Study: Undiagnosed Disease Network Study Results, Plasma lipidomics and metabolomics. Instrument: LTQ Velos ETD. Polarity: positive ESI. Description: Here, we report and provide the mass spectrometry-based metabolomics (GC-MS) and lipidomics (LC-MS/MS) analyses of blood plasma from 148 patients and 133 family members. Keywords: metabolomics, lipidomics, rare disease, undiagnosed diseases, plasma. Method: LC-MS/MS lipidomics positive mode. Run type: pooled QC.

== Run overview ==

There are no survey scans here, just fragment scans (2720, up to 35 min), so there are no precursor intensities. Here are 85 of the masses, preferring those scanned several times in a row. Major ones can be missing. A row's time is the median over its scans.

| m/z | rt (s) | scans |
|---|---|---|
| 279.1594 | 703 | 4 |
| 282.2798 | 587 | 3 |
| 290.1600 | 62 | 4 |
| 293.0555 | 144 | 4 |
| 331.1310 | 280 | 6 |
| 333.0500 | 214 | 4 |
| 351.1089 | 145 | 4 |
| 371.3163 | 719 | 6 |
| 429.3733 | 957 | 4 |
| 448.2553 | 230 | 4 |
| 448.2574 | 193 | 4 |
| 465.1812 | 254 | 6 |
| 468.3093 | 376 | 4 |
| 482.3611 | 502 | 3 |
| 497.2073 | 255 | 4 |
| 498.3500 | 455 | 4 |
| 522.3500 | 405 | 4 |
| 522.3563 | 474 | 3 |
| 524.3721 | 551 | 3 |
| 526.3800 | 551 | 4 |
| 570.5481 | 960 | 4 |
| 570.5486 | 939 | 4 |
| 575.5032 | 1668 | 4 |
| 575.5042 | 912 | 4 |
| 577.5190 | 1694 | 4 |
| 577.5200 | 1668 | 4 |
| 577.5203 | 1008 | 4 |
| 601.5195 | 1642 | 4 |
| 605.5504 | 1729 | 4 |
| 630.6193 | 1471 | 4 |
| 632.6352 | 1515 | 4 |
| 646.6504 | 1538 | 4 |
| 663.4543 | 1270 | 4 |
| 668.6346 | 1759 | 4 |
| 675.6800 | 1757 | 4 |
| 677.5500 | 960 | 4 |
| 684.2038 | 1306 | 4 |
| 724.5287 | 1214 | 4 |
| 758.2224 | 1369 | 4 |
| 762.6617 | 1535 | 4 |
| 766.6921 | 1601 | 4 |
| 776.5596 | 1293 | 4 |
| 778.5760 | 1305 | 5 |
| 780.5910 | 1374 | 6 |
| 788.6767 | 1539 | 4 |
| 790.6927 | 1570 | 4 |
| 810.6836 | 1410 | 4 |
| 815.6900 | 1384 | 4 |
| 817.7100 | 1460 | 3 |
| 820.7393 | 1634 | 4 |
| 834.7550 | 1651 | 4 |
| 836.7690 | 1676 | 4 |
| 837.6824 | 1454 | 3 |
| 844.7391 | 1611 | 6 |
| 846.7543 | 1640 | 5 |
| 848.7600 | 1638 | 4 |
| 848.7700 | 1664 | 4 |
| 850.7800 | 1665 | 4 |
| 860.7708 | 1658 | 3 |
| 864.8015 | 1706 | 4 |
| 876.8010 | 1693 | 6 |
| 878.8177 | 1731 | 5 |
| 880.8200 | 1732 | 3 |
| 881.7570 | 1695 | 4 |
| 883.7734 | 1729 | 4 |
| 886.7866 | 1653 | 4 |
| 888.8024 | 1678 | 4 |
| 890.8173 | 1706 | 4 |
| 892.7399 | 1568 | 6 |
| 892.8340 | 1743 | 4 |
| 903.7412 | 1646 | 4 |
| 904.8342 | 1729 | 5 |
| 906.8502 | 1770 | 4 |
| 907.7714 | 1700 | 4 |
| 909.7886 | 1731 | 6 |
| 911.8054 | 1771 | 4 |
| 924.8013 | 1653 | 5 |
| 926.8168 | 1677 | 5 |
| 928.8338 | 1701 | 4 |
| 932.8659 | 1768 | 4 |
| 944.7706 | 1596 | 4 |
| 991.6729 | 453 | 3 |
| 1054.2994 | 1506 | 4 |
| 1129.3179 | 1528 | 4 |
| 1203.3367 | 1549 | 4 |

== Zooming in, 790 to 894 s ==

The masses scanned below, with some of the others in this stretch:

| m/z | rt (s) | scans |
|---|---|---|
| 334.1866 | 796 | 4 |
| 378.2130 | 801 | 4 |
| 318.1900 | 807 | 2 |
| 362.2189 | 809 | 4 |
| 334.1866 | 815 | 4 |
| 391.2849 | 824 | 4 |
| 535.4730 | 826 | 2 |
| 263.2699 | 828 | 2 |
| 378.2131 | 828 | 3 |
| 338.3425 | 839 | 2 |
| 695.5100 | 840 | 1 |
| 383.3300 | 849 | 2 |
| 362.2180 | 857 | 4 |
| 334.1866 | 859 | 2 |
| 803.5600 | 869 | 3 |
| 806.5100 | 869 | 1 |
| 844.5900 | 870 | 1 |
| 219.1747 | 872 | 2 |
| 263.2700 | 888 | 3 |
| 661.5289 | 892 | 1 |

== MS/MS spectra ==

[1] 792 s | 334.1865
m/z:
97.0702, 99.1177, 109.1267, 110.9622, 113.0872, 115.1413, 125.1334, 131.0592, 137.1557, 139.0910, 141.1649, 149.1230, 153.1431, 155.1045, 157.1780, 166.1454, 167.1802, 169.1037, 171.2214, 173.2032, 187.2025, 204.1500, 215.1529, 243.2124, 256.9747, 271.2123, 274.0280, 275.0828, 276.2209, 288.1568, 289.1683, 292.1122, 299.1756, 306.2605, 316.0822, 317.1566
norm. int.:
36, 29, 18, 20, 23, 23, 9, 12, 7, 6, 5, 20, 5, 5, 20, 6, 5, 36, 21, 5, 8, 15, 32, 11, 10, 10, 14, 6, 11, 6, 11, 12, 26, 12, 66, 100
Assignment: Low-mass fragments fit 125.1334 C9H17+, 99.1177 C7H15+.

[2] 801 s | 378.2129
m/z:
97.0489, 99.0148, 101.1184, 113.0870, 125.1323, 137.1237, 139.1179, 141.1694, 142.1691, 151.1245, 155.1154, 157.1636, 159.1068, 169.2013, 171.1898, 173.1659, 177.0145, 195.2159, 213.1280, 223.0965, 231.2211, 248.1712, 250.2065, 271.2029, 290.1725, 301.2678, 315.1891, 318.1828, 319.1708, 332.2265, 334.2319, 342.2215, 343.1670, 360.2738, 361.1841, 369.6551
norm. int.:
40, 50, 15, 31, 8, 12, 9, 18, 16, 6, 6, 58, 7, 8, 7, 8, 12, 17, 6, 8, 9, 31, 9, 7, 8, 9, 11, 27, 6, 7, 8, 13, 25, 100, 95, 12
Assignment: Best ion formula, uncertain: C17H32NO8+. A better scan would help confirm this. Much of the strong signal is not assigned to this ion.

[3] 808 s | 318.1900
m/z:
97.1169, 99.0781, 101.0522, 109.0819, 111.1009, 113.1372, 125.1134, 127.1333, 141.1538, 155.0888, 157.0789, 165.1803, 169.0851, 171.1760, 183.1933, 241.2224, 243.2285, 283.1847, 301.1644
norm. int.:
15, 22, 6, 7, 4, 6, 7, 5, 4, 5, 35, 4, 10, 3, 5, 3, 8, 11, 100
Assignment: Ion C15H28NO6+, likely [M+NH4]+ of C15H24O6; structure open. A better scan would help confirm this. Confidence 0.86.
Assigned peaks:
- 301.1644 C15H25O6+ loss of NH3

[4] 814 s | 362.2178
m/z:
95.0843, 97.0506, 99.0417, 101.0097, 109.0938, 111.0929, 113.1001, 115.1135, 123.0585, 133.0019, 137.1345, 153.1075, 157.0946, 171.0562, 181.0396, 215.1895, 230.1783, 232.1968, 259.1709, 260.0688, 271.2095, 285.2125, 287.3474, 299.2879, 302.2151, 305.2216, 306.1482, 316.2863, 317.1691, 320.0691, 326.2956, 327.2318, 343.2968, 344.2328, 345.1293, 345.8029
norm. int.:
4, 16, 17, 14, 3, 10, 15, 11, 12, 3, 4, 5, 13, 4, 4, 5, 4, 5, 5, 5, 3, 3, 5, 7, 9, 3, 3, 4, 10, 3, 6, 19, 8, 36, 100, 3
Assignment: The ion is C17H32NO7+. A better scan would help confirm this. Much of the strong signal is not assigned to this ion.

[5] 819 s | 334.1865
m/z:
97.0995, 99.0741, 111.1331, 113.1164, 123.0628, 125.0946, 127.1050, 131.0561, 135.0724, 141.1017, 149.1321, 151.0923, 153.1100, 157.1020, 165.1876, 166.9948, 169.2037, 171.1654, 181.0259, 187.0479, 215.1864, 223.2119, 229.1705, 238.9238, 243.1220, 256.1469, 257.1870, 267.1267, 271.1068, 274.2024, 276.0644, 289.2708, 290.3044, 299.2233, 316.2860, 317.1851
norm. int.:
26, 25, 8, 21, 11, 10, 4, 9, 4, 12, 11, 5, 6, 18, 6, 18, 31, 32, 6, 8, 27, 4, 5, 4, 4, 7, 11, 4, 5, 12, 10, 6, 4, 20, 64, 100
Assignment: The ion is C15H28NO7+. A better scan would help confirm this. Much of the strong signal is not assigned to this ion.

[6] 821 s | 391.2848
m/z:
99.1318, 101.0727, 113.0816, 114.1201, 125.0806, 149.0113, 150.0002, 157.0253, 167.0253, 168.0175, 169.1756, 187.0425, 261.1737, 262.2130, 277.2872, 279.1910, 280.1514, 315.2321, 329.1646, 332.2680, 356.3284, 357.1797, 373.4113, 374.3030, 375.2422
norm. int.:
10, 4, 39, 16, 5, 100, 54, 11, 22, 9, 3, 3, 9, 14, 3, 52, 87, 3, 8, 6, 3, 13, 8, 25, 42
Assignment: Best ion formula, uncertain: C24H39O4+. A better scan would help confirm this. Much of the strong signal is not assigned to this ion.

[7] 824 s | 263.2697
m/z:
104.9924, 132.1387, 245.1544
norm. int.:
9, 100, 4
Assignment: Best ion formula, uncertain: C14H35N2O2+. Confidence 0.74.
Assigned peaks:
- 132.1387 C7H18NO+ loss of C7H17NO

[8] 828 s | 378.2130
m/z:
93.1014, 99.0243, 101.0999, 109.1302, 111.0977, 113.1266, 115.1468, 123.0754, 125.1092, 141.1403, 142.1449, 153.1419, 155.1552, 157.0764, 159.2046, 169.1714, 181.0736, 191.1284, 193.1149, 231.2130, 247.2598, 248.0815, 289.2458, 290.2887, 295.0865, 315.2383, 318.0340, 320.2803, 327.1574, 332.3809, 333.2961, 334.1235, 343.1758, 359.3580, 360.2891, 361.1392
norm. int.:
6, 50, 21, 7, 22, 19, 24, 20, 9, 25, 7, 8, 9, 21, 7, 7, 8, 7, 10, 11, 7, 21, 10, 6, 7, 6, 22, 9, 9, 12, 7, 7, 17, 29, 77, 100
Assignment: Mass differences fit H2O + NH3 to 343.1758. Low-mass fragments fit 157.0764 C10H9N2+, 155.1552 C9H19N2+.

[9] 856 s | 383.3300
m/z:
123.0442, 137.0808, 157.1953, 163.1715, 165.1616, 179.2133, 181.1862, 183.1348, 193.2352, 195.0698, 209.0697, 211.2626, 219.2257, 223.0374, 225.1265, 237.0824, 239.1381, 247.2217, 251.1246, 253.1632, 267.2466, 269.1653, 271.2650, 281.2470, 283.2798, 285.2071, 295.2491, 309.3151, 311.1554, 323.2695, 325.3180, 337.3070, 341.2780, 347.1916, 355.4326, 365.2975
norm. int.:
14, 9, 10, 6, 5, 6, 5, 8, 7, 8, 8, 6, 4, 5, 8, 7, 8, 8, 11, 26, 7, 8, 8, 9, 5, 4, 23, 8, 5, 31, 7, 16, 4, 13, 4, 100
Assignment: Best ion formula, uncertain: C27H43O+. A better scan would help confirm this. Much of the strong signal is not assigned to this ion.

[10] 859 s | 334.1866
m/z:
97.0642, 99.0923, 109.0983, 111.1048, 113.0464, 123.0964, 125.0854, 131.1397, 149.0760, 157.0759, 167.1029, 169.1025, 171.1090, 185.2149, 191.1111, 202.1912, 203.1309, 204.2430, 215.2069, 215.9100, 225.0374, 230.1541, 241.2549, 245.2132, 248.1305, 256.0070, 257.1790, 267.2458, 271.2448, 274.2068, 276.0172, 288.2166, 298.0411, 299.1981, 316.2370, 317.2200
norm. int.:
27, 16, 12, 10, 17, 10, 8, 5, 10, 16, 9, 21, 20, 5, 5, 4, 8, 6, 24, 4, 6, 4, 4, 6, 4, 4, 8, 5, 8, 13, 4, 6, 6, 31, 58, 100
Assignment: Low-mass fragments fit 157.0759 C10H9N2+, 99.0923 C5H11N2+.

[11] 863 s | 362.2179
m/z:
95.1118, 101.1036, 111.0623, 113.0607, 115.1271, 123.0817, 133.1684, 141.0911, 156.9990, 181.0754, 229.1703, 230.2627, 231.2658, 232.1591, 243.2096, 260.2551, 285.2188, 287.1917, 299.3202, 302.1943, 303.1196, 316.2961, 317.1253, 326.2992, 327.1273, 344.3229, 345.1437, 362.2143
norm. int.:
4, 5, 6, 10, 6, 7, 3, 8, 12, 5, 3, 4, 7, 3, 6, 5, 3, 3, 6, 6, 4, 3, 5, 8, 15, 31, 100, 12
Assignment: The ion is C17H32NO7+. A better scan would help confirm this. Much of the strong signal is not assigned to this ion.

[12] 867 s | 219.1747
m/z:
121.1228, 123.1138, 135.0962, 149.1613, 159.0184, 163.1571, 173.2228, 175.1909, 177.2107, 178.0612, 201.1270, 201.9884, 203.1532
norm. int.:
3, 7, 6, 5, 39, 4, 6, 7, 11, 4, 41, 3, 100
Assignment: Best ion formula, uncertain: C15H23O+. A better scan would help confirm this. Much of the strong signal is not assigned to this ion.

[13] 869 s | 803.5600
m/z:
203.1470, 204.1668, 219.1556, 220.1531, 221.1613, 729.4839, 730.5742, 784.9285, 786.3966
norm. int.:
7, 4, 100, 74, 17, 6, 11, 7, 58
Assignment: Best ion formula, uncertain: C48H73N4O6+. The selected precursor is its M+2 isotope peak.

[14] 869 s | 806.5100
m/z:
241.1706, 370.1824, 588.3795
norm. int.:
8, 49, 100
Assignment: Ion C48H69N3NaO6+, likely [M+Na]+ of C48H69N3O6; structure open. Confidence 0.74. Class: Benzene and substituted derivatives. A better scan would help confirm this.
Assigned peaks:
- 241.1706 C16H21N2+
- 370.1824 C25H24NO2+

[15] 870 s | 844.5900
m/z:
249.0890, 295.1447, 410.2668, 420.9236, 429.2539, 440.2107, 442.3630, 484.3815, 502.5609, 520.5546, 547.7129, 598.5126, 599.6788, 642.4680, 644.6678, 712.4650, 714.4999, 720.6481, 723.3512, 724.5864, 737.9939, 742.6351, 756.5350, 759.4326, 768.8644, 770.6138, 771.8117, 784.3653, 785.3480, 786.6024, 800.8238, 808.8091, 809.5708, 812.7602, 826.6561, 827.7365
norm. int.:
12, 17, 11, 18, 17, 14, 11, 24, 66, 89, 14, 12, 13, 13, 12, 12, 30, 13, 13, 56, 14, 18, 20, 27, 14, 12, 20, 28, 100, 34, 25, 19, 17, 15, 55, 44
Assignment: Best ion formula, uncertain: C49H83NO8P+. A better scan would help confirm this.

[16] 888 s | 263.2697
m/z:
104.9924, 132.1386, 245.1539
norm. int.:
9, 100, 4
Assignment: Best ion formula, uncertain: C14H35N2O2+. Confidence 0.74.
Assigned peaks:
- 132.1386 C7H18NO+ loss of C7H17NO

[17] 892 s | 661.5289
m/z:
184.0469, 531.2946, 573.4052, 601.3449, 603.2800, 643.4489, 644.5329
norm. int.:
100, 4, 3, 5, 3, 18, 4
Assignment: The ion is C36H74N2O6P+. A better scan would help confirm this.

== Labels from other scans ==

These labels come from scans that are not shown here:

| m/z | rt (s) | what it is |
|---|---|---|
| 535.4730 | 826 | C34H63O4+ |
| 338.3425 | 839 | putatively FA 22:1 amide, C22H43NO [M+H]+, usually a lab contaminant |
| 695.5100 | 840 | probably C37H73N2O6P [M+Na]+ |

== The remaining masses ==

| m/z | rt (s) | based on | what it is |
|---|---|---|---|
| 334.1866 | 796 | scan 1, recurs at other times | unassigned (perhaps background, or a peak's tail) |
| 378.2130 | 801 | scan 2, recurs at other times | tentatively C17H32NO8+ (the spectrum may be mixed) (perhaps background, or a peak's tail) |
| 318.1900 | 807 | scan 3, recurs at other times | probably C15H24O6 [M+NH4]+ (perhaps background, or a peak's tail) |
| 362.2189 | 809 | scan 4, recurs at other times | probably C17H32NO7+ (the spectrum may be mixed) (perhaps background, or a peak's tail) |
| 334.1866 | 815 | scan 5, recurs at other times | probably C15H28NO7+ (the spectrum may be mixed) (perhaps background, or a peak's tail) |
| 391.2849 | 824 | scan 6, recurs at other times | tentatively C24H39O4+ (the spectrum may be mixed) (perhaps background, or a peak's tail) |
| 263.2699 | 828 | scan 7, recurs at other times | tentatively C14H35N2O2+ (perhaps background, or a peak's tail) |
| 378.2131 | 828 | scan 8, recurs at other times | unassigned (perhaps background, or a peak's tail) |
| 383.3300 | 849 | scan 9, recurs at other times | tentatively C27H43O+ (the spectrum may be mixed) (perhaps background, or a peak's tail) |
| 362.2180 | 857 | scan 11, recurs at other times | probably C17H32NO7+ (the spectrum may be mixed) (perhaps background, or a peak's tail) |
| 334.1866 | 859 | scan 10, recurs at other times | unassigned (perhaps background, or a peak's tail) |
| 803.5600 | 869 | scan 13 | perhaps an isotope peak of C48H73N4O6+ |
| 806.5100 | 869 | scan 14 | probably C48H69N3O6 [M+Na]+ |
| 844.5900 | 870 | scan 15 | tentatively C49H83NO8P+ |
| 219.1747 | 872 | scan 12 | tentatively C15H23O+ (the spectrum may be mixed) |
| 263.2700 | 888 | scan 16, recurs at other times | tentatively C14H35N2O2+ (perhaps background, or a peak's tail) |
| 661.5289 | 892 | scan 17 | probably C36H74N2O6P+ |